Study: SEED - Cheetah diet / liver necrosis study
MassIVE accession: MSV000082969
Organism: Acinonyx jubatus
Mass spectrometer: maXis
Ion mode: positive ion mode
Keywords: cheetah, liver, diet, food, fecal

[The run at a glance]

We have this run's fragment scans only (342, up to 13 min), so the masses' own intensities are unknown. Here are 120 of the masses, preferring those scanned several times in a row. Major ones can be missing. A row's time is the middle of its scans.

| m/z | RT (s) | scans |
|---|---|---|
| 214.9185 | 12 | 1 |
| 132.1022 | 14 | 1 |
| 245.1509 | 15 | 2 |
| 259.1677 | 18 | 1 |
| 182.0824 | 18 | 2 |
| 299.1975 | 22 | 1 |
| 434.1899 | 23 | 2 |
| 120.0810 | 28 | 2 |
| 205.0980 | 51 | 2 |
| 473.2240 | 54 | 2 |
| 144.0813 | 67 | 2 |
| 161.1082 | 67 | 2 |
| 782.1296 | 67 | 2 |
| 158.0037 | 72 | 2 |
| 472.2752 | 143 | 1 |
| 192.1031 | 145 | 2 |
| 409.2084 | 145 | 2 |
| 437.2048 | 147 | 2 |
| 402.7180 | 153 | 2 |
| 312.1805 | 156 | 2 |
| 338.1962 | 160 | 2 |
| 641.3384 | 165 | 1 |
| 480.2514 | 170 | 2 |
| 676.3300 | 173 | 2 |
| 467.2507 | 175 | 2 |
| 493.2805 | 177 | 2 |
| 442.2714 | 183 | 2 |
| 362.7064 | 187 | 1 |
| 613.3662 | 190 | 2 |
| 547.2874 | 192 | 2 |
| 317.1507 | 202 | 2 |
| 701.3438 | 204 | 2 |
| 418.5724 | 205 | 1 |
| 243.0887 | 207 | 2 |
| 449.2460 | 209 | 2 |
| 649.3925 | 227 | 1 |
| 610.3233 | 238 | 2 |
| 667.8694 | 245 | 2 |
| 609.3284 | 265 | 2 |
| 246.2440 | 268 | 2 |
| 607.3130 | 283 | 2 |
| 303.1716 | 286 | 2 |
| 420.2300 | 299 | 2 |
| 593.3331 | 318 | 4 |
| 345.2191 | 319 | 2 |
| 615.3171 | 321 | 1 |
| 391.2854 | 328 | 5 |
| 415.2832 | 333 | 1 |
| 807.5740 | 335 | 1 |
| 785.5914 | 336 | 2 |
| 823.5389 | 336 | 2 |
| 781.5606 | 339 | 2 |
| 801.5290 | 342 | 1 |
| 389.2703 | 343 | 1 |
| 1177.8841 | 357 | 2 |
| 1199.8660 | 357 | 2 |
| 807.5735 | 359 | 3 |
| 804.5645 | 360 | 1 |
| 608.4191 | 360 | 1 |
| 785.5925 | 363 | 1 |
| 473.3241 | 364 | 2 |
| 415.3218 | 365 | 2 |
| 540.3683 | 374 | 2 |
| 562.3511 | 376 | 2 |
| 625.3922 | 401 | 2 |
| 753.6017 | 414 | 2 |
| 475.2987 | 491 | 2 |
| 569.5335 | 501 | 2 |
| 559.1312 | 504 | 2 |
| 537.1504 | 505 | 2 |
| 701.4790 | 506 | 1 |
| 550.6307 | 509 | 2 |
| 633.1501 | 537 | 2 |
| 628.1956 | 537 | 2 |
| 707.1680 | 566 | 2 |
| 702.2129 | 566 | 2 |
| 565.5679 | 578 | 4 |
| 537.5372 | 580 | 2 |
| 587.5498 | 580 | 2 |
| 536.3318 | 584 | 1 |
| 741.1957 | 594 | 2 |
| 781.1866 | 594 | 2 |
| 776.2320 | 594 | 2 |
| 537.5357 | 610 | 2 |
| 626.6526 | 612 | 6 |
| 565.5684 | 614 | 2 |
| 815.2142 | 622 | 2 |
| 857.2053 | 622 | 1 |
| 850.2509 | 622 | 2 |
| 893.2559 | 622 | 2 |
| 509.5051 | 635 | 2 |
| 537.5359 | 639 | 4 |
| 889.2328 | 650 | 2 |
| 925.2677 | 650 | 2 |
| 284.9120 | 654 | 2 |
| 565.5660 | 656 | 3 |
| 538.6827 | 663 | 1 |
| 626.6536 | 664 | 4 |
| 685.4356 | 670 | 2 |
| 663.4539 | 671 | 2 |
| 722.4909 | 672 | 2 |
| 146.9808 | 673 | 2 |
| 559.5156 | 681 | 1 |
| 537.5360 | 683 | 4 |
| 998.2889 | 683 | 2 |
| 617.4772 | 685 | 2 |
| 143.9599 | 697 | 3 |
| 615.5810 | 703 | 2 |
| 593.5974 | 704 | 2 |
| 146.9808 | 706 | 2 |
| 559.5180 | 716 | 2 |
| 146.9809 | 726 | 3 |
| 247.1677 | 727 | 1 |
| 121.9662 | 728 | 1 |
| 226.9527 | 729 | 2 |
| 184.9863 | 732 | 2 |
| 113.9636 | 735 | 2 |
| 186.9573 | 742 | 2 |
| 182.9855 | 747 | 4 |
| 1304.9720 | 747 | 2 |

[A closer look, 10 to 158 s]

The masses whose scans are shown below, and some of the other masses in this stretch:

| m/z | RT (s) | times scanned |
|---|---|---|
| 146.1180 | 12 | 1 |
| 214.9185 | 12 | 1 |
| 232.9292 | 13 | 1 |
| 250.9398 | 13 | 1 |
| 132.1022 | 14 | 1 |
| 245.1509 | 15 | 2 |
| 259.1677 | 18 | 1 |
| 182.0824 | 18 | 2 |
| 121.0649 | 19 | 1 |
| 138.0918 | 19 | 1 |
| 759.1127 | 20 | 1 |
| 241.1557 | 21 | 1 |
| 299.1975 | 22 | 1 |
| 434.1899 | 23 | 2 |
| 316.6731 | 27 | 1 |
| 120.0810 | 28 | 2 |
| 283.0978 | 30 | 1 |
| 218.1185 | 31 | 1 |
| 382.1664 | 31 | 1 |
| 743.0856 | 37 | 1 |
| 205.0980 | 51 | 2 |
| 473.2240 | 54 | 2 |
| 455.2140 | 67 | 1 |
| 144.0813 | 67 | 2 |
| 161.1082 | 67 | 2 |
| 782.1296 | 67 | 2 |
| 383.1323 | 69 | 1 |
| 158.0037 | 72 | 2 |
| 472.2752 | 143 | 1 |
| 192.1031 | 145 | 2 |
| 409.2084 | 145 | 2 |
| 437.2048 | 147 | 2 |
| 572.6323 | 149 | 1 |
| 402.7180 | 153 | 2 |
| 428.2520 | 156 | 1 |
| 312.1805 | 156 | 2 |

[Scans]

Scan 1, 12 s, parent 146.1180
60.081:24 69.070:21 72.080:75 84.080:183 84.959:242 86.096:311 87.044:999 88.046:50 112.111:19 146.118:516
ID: Tentatively Acetylcholine, CC(=O)OCC[N+](C)(C)C (C7H16NO2, [M]+). Estimated probability 0.56.
Ranked candidates for C7H16NO2 [M]+: Acetylcholine, CC(=O)OCC[N+](C)(C)C: 56%; Deoxycarnitine, C[N+](C)(C)CCCC(=O)O: 9%; none of these: 35%
Peak formulas, by exact mass: m/z 72.080 C4H10N+ (loss of C3H6O2); m/z 84.080 C5H10N+ (loss of C2H6O2); m/z 86.096 C5H12N+ (loss of C2H4O2); m/z 87.044 C4H7O2+ (loss of C3H9N); m/z 146.118 precursor

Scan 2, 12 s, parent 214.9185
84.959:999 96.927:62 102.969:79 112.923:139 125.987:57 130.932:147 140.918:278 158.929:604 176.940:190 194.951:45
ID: Likely inorganic or metal-containing ion. Estimated probability 0.80.

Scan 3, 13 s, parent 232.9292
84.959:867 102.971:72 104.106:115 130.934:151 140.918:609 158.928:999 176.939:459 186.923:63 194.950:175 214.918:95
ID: Likely inorganic or metal-containing ion. Estimated probability 0.80.

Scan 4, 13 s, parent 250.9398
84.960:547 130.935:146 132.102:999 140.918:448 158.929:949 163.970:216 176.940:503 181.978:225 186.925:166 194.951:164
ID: Likely inorganic or metal-containing ion. Estimated probability 0.80.

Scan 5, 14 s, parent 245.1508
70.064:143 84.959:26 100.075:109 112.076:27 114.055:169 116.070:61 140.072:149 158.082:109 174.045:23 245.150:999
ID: Likely formula C11H21N2O4 ([M]+, ion C11H21N2O4+). Estimated probability 0.90.
Ranked candidates for C11H21N2O4 [M]+: C[N+](C)(C)C(CO)C(=O)N1CCCC1C(=O)O (in silico): 18%; none of these: 82%
Peak formulas, by exact mass: m/z 70.064 C4H8N+ (loss of C7H13NO4); m/z 100.075 C5H10NO+ (loss of C6H11NO3); m/z 112.076 C6H10NO+ (loss of C5H11NO3); m/z 114.055 C5H8NO2+ (loss of C6H13NO2); m/z 116.070 C5H10NO2+ (loss of C6H11NO2); m/z 140.072 C7H10NO2+ (loss of C4H11NO2); m/z 158.082 C7H12NO3+ (loss of C4H9NO); m/z 245.150 precursor

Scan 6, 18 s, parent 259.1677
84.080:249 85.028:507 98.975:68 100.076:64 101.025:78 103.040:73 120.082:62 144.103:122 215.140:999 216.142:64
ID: Likely formula C12H22N2O4 ([M+H]+, ion C12H23N2O4+). A better scan would help confirm this. Estimated probability 0.79.
Peak formulas, by exact mass: m/z 84.080 C5H10N+ (loss of C7H13NO4); m/z 85.028 C4H5O2+ (loss of C8H18N2O2); m/z 100.076 C5H10NO+ (loss of C7H13NO3); m/z 101.025 C4H5O3+ (loss of C8H18N2O); m/z 103.040 C4H7O3+ (loss of C8H16N2O); m/z 120.082 C8H10N+; m/z 144.103 C7H14NO2+ (loss of C5H9NO2); m/z 215.140 C10H19N2O3+ (loss of C2H4O)

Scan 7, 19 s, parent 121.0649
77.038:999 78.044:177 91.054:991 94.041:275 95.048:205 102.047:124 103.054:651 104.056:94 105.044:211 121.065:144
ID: The ion is C8H9O+. Estimated probability 1.00.
Peak formulas, by exact mass: m/z 91.054 C7H7+ (loss of CH2O); m/z 94.041 C6H6O+•; m/z 95.048 C6H7O+ (loss of C2H2); m/z 102.047 C8H6+•; m/z 103.054 C8H7+ (loss of H2O); m/z 121.065 precursor

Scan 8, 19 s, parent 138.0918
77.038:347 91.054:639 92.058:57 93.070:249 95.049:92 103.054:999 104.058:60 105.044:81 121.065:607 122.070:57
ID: C8H11NO, seen as [M+H]+. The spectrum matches Tyramine, NCCc1ccc(O)cc1 (MSI level 2).
Peak formulas, by exact mass: m/z 77.038 C6H5+ phenyl; m/z 91.054 C7H7+ benzyl/tropylium; m/z 93.070 C7H9+ (loss of CH3NO); m/z 95.049 C6H7O+ (loss of C2H5N); m/z 103.054 C8H7+ (loss of H2O + NH3); m/z 121.065 C8H9O+ (loss of NH3)

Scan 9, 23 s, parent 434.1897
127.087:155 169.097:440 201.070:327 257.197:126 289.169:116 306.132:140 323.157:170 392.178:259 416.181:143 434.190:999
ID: Likely formula C17H31N5O4S2 ([M+H]+, ion C17H32N5O4S2+). A better scan would help confirm this. Estimated probability 0.80.
Peak formulas, by exact mass: m/z 127.087 C6H11N2O+; m/z 169.097 C8H13N2O2+; m/z 257.197 C12H25N4O2+ (loss of C5H7NO2S2); m/z 289.169 C12H25N4O2S+ (loss of C5H7NO2S); m/z 306.132 C12H24N3O2S2+ (loss of C5H8N2O2); m/z 323.157 C12H27N4O2S2+ (loss of C5H5NO2); m/z 392.178 C15H30N5O3S2+ (loss of C2H2O); m/z 416.181 C17H30N5O3S2+ (loss of H2O); m/z 434.190 precursor

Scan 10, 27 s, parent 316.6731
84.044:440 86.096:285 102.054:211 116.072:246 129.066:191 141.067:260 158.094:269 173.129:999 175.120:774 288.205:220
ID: Small ions: 116.072 C5H10NO2+, 102.054 C4H8NO2+, 86.096 C5H12N+. Possible markers: 86.096 (leucine or isoleucine immonium). Formula: undetermined. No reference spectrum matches.

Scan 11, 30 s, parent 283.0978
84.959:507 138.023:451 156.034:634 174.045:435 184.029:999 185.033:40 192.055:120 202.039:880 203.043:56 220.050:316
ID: Probably not a sample metabolite as such: calcium adduct ion, CaC11H19N2O4+. Estimated probability 0.78.

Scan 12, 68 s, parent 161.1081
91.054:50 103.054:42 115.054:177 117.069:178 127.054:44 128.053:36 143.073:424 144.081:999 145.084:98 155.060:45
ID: [M+H]+ of C10H12N2, probably Tryptamine, NCCc1c[nH]c2ccccc12. Estimated probability 0.83. Class: Indoles and derivatives.
Ranked candidates for C10H12N2 [M+H]+: Tryptamine, NCCc1c[nH]c2ccccc12: 83%; none of these: 17%
Peak formulas, by exact mass: m/z 91.054 C7H7+ (loss of C3H6N2); m/z 103.054 C8H7+ (loss of C2H6N2); m/z 115.054 C9H7+ (loss of CH6N2); m/z 143.073 C10H9N+•; m/z 144.081 C10H10N+ (loss of NH3)

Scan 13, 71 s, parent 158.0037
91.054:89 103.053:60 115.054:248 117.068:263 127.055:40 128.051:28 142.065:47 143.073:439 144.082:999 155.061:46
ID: Formula: undetermined. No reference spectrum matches.

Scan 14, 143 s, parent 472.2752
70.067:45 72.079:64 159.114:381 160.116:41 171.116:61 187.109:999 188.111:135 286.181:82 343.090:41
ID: Best ion formula, uncertain: C21H38N5O7+. Estimated probability 0.53.
Peak formulas, by exact mass: m/z 159.114 C7H15N2O2+; m/z 171.116 C13H15+; m/z 187.109 C8H15N2O3+; m/z 286.181 C18H24NO2+

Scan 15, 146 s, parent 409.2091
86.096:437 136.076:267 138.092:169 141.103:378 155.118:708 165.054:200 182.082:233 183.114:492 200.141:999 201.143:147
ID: [M+H]+ of C19H28N4O6; a weak lead is Asn-Leu-Tyr, CC(C)CC(NC(=O)C(N)CC(N)=O)C(=O)NC(Cc1ccc(O)cc1)C(=O)O or something close to it. Estimated probability 0.52.
Ranked candidates for C19H28N4O6 [M+H]+: Asn-Leu-Tyr, CC(C)CC(NC(=O)C(N)CC(N)=O)C(=O)NC(Cc1ccc(O)cc1)C(=O)O: 42%; Asn-Ile-Tyr, CCC(C)C(NC(=O)C(N)CC(N)=O)C(=O)NC(Cc1ccc(O)cc1)C(=O)O: 10%; none of these: 48%
Peak formulas, by exact mass: m/z 86.096 C5H12N+; m/z 136.076 C8H10NO+; m/z 138.092 C8H12NO+; m/z 141.103 C7H13N2O+; m/z 155.118 C8H15N2O+; m/z 165.054 C9H9O3+; m/z 182.082 C9H12NO3+; m/z 183.114 C9H15N2O2+; m/z 200.141 C9H18N3O2+

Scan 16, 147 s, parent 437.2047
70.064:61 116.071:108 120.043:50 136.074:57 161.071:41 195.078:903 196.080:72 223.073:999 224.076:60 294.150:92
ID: Best ion formula, uncertain: C20H29N4O7+. Estimated probability 0.58.
Peak formulas, by exact mass: m/z 70.064 C4H8N+; m/z 116.071 C5H10NO2+; m/z 161.071 C9H9N2O+; m/z 195.078 C9H11N2O3+; m/z 223.073 C10H11N2O4+; m/z 294.150 C19H20NO2+

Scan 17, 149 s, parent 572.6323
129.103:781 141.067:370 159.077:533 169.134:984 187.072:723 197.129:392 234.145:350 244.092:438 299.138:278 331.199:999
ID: Small ions: 129.103 C6H13N2O+. Formula: undetermined. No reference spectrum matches.

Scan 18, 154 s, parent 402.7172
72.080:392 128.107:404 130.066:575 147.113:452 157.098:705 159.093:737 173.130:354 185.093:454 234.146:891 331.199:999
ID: Small ions: 130.066 C9H8N+, 72.080 C4H10N+. Possible markers: 130.066 (indole methylene). Formula: undetermined. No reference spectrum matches.

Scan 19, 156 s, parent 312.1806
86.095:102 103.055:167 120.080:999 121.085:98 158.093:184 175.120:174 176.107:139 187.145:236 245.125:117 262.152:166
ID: Small ions: 103.055 C8H7+. Formula: undetermined. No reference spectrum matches.

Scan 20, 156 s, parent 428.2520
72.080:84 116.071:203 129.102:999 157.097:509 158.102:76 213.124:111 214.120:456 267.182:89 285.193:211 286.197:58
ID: [M+H]+ of C19H33N5O6; a weak lead is CC(C)C(NC(=O)CN)C(=O)NCC(=O)NC(C(=O)N1CCCC1C(=O)O)C(C)C or something close to it. Estimated probability 0.60.
Peak formulas, by exact mass: m/z 116.071 C5H10NO2+; m/z 129.102 C6H13N2O+; m/z 157.097 C7H13N2O2+; m/z 213.124 C10H17N2O3+; m/z 214.120 C9H16N3O3+; m/z 285.193 C13H25N4O3+ (loss of C6H9NO3)

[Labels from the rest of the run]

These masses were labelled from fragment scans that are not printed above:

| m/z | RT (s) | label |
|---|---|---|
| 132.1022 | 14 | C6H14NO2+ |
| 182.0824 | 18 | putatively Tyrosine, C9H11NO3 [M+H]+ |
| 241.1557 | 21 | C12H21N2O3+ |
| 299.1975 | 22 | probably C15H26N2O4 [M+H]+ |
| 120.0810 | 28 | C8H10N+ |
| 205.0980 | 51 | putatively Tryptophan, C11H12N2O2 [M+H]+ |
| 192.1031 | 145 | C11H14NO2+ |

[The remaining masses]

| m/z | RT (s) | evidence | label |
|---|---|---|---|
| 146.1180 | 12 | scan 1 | tentatively Acetylcholine, C7H16NO2 [M]+ |
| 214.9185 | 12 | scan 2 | probably an inorganic or metal-containing ion |
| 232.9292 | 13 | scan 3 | probably an inorganic or metal-containing ion |
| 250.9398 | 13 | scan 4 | probably an inorganic or metal-containing ion |
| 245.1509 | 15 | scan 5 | probably C11H21N2O4 [M]+ |
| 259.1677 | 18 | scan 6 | probably C12H22N2O4 [M+H]+ |
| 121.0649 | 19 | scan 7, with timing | probably [M+H-NH3]+ of the molecule that gives 138.0918 (putatively Tyramine) |
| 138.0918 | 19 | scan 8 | putatively Tyramine, C8H11NO [M+H]+ |
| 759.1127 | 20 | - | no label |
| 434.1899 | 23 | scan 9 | probably C17H31N5O4S2 [M+H]+ |
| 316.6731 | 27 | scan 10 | no label |
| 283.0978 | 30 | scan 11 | probably a calcium adduct ion |
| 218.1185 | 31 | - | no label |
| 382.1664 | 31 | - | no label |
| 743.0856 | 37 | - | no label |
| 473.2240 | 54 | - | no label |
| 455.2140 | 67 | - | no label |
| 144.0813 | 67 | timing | probably [M+H-NH3]+ of the molecule that gives 161.1082 (likely Tryptamine) |
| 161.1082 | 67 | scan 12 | likely Tryptamine, C10H12N2 [M+H]+ |
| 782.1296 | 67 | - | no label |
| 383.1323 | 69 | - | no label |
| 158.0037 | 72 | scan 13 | no label |
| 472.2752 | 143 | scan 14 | tentatively C21H38N5O7+ |
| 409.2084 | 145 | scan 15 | tentatively Asn-Leu-Tyr or an isomer, C19H28N4O6 [M+H]+ |
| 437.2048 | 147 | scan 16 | tentatively C20H29N4O7+ |
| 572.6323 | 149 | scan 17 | no label |
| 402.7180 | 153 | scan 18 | no label |
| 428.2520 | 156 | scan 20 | tentatively CC(C)C(NC(=O)CN)C(=O)NCC(=O)NC(C(=O)N1CCCC1C(=O)O)C(C)C or an isomer, C19H33N5O6 [M+H]+ |
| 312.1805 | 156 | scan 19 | no label |

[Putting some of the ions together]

- At 19 s, 2 masses probably come from one molecule, putatively Tyramine (C8H11NO): 138.0918 [M+H]+ and 121.0649 [M+H-NH3]+.
- At 67 s, 2 masses probably come from one molecule, likely Tryptamine (C10H12N2): 161.1082 [M+H]+ and 144.0813 [M+H-NH3]+.